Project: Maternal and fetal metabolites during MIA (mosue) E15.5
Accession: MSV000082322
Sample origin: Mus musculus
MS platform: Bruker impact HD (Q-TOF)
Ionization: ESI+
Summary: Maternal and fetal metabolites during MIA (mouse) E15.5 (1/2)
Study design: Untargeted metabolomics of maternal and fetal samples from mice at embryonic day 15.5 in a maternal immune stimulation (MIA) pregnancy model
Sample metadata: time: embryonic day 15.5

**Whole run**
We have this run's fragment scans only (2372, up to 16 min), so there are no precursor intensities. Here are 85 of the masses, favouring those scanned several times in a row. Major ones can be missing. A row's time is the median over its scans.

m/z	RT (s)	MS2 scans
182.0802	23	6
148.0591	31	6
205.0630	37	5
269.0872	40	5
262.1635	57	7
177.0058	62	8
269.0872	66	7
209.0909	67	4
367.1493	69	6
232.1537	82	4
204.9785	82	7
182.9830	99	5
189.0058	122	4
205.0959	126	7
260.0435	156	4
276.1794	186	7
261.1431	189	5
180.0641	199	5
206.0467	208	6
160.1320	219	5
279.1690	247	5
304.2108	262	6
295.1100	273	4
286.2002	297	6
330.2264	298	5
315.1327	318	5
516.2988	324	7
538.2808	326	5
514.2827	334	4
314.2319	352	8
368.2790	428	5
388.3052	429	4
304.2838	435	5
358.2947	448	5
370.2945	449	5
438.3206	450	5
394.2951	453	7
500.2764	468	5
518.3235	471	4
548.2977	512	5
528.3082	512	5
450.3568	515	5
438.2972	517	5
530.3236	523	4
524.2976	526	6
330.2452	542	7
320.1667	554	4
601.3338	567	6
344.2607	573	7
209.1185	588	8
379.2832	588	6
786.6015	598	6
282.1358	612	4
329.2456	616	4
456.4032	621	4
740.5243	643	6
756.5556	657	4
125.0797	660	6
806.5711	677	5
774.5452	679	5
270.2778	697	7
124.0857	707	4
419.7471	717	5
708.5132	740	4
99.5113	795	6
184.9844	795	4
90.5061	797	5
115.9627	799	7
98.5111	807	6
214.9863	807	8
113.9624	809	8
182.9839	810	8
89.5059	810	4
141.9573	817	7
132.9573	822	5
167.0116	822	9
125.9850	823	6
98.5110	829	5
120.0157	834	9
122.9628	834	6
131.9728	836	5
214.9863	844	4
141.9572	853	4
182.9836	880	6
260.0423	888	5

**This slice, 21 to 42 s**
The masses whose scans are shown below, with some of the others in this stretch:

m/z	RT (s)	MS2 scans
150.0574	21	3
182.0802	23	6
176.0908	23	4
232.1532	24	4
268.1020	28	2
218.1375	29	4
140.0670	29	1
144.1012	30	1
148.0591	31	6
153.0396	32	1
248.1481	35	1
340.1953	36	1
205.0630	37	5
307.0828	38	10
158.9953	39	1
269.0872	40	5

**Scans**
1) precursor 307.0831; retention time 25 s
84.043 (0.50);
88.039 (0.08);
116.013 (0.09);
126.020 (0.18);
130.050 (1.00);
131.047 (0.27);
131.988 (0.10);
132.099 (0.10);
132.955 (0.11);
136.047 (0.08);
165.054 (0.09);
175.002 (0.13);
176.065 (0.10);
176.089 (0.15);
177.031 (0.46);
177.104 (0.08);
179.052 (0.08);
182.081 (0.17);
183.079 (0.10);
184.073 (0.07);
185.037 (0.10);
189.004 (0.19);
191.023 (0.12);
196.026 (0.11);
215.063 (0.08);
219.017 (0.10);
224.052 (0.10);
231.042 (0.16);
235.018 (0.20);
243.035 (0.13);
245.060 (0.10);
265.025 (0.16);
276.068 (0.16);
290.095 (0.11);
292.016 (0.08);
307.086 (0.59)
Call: Small ions: 88.039 C3H6NO2+, 84.043 C4H6NO+. Ranked ion formulas (unconfirmed): C15H16ClN2O3+, score 0.09.

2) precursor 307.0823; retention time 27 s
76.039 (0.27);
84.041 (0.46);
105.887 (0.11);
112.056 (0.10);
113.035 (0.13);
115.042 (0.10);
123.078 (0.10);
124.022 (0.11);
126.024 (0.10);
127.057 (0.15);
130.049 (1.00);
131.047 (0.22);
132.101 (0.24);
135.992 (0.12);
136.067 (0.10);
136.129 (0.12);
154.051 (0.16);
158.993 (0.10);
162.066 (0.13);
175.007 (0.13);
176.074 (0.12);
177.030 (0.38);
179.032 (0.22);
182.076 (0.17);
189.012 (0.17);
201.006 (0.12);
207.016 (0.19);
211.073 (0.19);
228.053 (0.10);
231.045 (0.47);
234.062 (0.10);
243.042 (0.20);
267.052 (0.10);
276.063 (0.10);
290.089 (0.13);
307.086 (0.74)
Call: Small ions: 76.039 C2H6NO2+.

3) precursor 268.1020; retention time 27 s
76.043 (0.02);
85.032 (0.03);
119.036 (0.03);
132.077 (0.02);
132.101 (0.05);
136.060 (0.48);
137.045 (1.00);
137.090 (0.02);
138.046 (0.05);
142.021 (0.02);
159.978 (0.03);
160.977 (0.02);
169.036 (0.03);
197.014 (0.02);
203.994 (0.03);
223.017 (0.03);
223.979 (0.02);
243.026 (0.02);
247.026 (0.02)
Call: Ion C10H14N5O4+, likely [M+H]+ of C10H13N5O4; structure open. A better scan would help confirm this. Estimated probability 0.80.
Fragment ions:
- 136.060 C5H6N5+
- 137.045 C5H5N4O+

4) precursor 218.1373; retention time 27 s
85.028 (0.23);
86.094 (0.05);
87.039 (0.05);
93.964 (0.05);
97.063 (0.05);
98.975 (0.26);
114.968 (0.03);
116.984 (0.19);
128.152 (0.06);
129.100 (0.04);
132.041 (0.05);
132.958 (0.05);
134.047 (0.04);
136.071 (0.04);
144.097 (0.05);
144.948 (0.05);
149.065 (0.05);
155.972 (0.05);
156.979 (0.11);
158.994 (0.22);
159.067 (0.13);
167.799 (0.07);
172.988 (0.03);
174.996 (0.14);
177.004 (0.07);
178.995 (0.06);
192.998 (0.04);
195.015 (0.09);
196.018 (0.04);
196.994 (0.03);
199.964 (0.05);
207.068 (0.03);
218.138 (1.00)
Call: Composition C10H20NO4+; not identified further. A better scan would help confirm this.

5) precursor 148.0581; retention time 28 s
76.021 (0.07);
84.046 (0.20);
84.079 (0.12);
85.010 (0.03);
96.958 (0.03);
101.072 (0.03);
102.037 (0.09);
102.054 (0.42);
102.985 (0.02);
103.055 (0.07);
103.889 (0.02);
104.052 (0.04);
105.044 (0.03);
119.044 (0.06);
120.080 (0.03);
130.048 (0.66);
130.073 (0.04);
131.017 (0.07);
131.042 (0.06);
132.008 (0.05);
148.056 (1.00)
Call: Mass differences fit H2O to 130.048. Small ions: 102.054 C4H8NO2+.

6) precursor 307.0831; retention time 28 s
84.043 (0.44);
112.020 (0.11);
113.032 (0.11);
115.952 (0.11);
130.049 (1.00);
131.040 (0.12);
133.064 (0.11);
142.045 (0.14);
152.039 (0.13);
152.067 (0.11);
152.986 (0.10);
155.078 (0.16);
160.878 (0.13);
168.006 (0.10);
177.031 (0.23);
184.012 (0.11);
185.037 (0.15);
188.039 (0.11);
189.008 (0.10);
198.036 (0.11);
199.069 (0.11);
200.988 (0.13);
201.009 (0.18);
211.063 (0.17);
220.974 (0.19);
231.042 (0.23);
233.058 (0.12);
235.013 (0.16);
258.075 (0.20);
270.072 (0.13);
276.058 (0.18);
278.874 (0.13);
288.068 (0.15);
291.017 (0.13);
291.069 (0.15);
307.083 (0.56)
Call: Small ions: 113.032 C4H5N2O2+.

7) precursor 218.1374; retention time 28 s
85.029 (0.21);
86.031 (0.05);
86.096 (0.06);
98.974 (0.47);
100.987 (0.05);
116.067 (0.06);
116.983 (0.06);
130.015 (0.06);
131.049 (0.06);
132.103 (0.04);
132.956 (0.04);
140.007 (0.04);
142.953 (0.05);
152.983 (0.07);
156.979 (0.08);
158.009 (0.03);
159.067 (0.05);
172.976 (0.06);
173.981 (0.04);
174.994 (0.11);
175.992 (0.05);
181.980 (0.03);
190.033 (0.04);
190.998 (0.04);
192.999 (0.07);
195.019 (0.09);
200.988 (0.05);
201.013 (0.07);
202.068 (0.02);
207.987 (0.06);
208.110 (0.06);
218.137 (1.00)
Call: Tentative composition C10H20NO4+.

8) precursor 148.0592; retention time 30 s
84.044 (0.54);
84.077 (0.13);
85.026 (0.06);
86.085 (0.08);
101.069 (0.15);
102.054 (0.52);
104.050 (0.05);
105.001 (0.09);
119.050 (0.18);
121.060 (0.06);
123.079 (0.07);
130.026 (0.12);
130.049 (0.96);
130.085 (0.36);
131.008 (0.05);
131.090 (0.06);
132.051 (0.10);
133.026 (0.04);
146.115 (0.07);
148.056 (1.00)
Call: Mass differences fit H2O to 130.049, CH2O2 to 102.054, CH2O2 + H2O to 84.044. Small ions: 130.049 C5H8NO3+, 102.054 C4H8NO2+, 84.044 C4H6NO+.

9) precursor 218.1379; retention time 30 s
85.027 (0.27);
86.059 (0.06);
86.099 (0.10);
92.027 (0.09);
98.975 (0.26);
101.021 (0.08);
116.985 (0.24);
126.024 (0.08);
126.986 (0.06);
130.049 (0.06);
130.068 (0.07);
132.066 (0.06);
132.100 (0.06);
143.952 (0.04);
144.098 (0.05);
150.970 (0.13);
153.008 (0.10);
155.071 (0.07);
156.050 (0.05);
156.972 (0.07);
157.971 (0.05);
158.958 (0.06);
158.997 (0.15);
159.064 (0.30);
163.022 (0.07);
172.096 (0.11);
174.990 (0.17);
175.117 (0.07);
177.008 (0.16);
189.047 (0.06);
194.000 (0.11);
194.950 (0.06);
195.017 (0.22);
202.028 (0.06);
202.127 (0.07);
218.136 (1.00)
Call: Composition C10H20NO4+; not identified further.

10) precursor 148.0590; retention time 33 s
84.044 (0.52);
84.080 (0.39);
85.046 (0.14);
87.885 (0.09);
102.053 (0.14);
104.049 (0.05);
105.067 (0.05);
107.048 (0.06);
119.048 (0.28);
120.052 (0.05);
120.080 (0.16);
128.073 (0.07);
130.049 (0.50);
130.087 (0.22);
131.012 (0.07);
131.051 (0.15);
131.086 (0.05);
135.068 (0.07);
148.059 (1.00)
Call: Composition C5H10NO4+; not identified further. A better scan would help confirm this.

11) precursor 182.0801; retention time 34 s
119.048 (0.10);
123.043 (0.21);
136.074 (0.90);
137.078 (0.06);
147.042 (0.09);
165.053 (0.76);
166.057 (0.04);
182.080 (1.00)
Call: Tyrosine, C9H11NO3, [M+H]+, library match (level 2). SMILES NC(Cc1ccc(O)cc1)C(=O)O. (Carboxylic acids and derivatives).
Fragment ions:
- 119.048 C8H7O+ (CH5NO2 lost)
- 123.043 C7H7O2+ (C2H5NO lost)
- 136.074 C8H10NO+ (CH2O2 lost)
- 147.042 C9H7O2+ (H2O + NH3 lost)
- 165.053 C9H9O3+ (NH3 lost)
- 182.080 C9H12NO3+ precursor

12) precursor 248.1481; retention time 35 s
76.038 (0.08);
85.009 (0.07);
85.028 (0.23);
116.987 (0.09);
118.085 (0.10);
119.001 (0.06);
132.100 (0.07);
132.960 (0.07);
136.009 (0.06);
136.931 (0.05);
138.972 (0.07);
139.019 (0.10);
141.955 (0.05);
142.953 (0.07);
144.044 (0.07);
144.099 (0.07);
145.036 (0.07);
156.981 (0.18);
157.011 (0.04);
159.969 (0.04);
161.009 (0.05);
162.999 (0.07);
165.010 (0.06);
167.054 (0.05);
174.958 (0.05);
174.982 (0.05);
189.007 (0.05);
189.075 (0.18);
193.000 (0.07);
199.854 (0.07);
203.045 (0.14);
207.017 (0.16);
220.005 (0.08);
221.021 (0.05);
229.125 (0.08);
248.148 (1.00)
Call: Fragments are those of a acylcarnitine. Mass fits CAR 4:0;O, C11H21NO5, as [M+H]+. Only the carbons, unsaturation and extra oxygens of the chain are known.
Fragment ions:
- 76.038 C2H6NO2+
- 85.028 C4H5O2+
- 118.085 C5H12NO2+
- 132.100 C6H14NO2+
- 189.075 C8H13O5+ (C3H9N lost)
- 248.148 C11H22NO5+ precursor

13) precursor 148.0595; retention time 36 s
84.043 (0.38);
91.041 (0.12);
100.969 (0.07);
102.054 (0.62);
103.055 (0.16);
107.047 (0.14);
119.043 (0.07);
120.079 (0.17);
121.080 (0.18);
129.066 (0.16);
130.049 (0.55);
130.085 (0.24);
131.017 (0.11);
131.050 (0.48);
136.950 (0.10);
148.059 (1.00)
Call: Likely glutamic acid, NC(CCC(=O)O)C(=O)O (C5H9NO4, [M+H]+).

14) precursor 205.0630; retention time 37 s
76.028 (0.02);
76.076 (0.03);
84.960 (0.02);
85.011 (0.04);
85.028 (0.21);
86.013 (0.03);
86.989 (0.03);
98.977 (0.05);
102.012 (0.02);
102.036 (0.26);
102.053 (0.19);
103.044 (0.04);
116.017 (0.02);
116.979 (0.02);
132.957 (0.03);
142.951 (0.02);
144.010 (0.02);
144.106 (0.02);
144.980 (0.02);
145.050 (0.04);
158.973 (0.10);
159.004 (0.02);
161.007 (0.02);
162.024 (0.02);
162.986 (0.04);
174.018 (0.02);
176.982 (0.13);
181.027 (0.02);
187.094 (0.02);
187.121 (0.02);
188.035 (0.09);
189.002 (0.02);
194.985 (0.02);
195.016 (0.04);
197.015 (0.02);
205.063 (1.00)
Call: Ion C7H13N2O3S+, likely [M+H]+ of C7H12N2O3S; structure open. Estimated probability 0.80. Class: Carboxylic acids and derivatives. A better scan would help confirm this.
Possible structures for C7H12N2O3S [M+H]+ (probability):
- 2-[(2-methyl-1,3-thiazolidine-4-carbonyl)amino]acetic acid, CC1NC(C(=O)NCC(=O)O)CS1 (0.27)
- none of these (0.73)
Fragment ions:
- 76.076 C3H10NO+
- 85.011 C4H5S+
- 85.028 C4H5O2+
- 86.989 C3H3OS+
- 102.036 C4H8NS+
- 144.010 C5H6NO2S+ (C2H7NO lost)
- 188.035 C7H10NO3S+ (NH3 lost)
- 205.063 C7H13N2O3S+ precursor

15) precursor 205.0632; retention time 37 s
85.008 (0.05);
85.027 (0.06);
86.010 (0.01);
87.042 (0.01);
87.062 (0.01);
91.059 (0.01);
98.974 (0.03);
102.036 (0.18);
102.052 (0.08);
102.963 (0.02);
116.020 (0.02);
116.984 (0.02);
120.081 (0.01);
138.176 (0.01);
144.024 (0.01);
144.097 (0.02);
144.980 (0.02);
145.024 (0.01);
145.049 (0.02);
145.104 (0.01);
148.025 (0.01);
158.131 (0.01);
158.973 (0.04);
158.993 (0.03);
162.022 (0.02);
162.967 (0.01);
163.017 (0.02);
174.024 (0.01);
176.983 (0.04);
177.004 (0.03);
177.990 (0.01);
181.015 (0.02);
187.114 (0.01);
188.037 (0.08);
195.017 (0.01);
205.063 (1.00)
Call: Composition C7H13N2O3S+; not identified further. A better scan would help confirm this.

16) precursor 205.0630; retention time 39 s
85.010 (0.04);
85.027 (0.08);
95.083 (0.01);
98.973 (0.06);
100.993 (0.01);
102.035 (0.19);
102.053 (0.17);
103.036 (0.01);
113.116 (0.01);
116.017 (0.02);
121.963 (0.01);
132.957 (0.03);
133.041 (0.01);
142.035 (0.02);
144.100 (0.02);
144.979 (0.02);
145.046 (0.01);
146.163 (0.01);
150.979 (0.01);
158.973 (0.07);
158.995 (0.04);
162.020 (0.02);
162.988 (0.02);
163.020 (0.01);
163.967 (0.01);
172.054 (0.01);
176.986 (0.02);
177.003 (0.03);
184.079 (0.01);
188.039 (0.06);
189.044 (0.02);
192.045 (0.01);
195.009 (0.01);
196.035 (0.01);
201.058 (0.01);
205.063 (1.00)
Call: Ion C7H13N2O3S+, likely [M+H]+ of C7H12N2O3S; structure open. Estimated probability 0.79. Class: Carboxylic acids and derivatives. A better scan would help confirm this.
Possible structures for C7H12N2O3S [M+H]+ (probability):
- 2-[(2-methyl-1,3-thiazolidine-4-carbonyl)amino]acetic acid, CC1NC(C(=O)NCC(=O)O)CS1 (0.27)
- none of these (0.73)
Fragment ions:
- 85.010 C4H5S+
- 85.027 C4H5O2+
- 102.035 C4H8NS+
- 102.053 C4H8NO2+
- 133.041 C4H9N2OS+ (C3H4O2 lost)
- 162.020 C5H8NO3S+ (C2H5N lost)
- 205.063 C7H13N2O3S+ precursor

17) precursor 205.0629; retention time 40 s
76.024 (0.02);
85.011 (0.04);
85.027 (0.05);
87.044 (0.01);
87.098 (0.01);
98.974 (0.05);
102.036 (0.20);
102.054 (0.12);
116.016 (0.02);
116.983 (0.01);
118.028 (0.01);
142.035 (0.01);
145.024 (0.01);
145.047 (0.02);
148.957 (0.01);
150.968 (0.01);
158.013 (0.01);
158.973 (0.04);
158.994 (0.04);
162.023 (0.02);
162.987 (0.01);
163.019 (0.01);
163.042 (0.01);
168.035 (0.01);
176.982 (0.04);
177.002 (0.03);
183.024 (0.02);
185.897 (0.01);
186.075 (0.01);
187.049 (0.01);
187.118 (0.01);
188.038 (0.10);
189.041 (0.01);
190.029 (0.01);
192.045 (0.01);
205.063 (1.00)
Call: Ion C7H13N2O3S+, likely [M+H]+ of C7H12N2O3S; structure open. Estimated probability 0.80. Class: Carboxylic acids and derivatives. A better scan would help confirm this.
Possible structures for C7H12N2O3S [M+H]+ (probability):
- 2-[(2-methyl-1,3-thiazolidine-4-carbonyl)amino]acetic acid, CC1NC(C(=O)NCC(=O)O)CS1 (0.27)
- none of these (0.73)
Fragment ions:
- 85.011 C4H5S+
- 85.027 C4H5O2+
- 87.044 C4H7O2+
- 102.036 C4H8NS+
- 102.054 C4H8NO2+
- 116.016 C4H6NOS+ (C3H7NO2 lost)
- 163.042 C6H11O3S+ (CH2N2 lost)
- 188.038 C7H10NO3S+ (NH3 lost)
- 205.063 C7H13N2O3S+ precursor

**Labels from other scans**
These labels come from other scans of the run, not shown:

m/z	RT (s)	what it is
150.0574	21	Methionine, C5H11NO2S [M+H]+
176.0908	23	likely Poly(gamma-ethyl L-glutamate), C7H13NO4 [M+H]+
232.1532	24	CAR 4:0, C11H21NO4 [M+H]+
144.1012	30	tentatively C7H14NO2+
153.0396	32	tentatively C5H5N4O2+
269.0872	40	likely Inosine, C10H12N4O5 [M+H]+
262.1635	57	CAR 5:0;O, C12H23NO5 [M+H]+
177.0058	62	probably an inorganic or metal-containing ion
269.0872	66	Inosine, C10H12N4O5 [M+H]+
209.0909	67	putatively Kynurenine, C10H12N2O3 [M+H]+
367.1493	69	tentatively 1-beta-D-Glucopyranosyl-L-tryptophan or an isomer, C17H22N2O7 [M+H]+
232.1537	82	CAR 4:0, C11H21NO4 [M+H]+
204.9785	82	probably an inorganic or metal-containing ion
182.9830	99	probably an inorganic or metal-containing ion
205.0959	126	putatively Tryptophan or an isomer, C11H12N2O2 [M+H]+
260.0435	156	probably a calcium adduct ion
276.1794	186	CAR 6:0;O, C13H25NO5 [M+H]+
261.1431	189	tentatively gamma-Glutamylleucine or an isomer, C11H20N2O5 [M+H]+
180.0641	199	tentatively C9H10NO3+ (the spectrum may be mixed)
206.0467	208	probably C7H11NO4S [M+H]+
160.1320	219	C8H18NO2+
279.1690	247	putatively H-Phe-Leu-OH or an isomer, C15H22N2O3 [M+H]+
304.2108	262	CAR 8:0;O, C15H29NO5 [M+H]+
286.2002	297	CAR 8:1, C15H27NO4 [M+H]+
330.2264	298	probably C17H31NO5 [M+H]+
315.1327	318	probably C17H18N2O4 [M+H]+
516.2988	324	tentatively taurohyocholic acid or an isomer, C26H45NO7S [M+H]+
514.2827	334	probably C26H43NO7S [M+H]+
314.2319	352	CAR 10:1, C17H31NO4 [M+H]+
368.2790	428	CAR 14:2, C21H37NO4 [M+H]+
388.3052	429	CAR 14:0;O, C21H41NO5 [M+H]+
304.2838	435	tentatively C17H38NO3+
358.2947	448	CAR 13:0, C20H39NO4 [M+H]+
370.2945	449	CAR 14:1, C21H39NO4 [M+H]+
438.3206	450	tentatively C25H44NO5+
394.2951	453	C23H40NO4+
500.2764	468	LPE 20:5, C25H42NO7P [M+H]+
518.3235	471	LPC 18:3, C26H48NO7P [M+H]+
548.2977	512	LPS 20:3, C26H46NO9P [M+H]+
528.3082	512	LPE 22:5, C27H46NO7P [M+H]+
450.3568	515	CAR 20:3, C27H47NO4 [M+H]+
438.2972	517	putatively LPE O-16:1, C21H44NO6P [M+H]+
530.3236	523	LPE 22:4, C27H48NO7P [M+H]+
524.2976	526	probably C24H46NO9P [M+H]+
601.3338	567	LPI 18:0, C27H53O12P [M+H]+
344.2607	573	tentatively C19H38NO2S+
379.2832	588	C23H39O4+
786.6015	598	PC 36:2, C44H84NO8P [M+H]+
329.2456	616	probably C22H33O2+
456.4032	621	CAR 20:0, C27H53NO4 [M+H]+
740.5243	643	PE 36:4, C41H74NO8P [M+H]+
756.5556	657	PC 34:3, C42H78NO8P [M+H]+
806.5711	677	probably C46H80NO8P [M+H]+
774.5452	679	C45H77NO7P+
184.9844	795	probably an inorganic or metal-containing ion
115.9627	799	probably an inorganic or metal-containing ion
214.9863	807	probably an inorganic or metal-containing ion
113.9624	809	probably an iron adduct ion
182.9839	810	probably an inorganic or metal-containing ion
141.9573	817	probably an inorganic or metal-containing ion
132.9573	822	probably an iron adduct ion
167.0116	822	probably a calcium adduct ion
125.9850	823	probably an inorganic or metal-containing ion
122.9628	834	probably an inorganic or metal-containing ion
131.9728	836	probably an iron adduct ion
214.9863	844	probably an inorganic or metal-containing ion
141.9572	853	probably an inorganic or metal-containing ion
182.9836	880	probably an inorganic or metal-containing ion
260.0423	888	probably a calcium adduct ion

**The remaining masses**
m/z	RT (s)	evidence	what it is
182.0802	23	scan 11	putatively Tyrosine, C9H11NO3 [M+H]+
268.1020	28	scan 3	probably C10H13N5O4 [M+H]+
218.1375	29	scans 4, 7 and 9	probably C10H20NO4+
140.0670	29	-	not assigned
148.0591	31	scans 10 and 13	likely glutamic acid, C5H9NO4 [M+H]+
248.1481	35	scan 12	CAR 4:0;O, C11H21NO5 [M+H]+
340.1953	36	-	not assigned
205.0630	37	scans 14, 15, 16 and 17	probably C7H12N2O3S [M+H]+
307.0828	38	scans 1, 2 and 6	not assigned
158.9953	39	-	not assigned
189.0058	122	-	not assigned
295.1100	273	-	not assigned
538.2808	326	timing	probably [M+Na]+ of the molecule that gives 516.2988 (tentatively taurohyocholic acid or an isomer)
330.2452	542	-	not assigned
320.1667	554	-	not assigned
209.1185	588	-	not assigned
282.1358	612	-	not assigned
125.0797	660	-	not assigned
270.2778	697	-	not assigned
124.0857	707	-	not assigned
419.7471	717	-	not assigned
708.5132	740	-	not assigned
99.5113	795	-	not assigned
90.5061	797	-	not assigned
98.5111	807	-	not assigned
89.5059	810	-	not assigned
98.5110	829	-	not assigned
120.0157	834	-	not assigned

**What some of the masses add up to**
- At 324 s, 2 masses probably come from one molecule, tentatively taurohyocholic acid or an isomer (C26H45NO7S): 516.2988 [M+H]+ and 538.2808 [M+Na]+.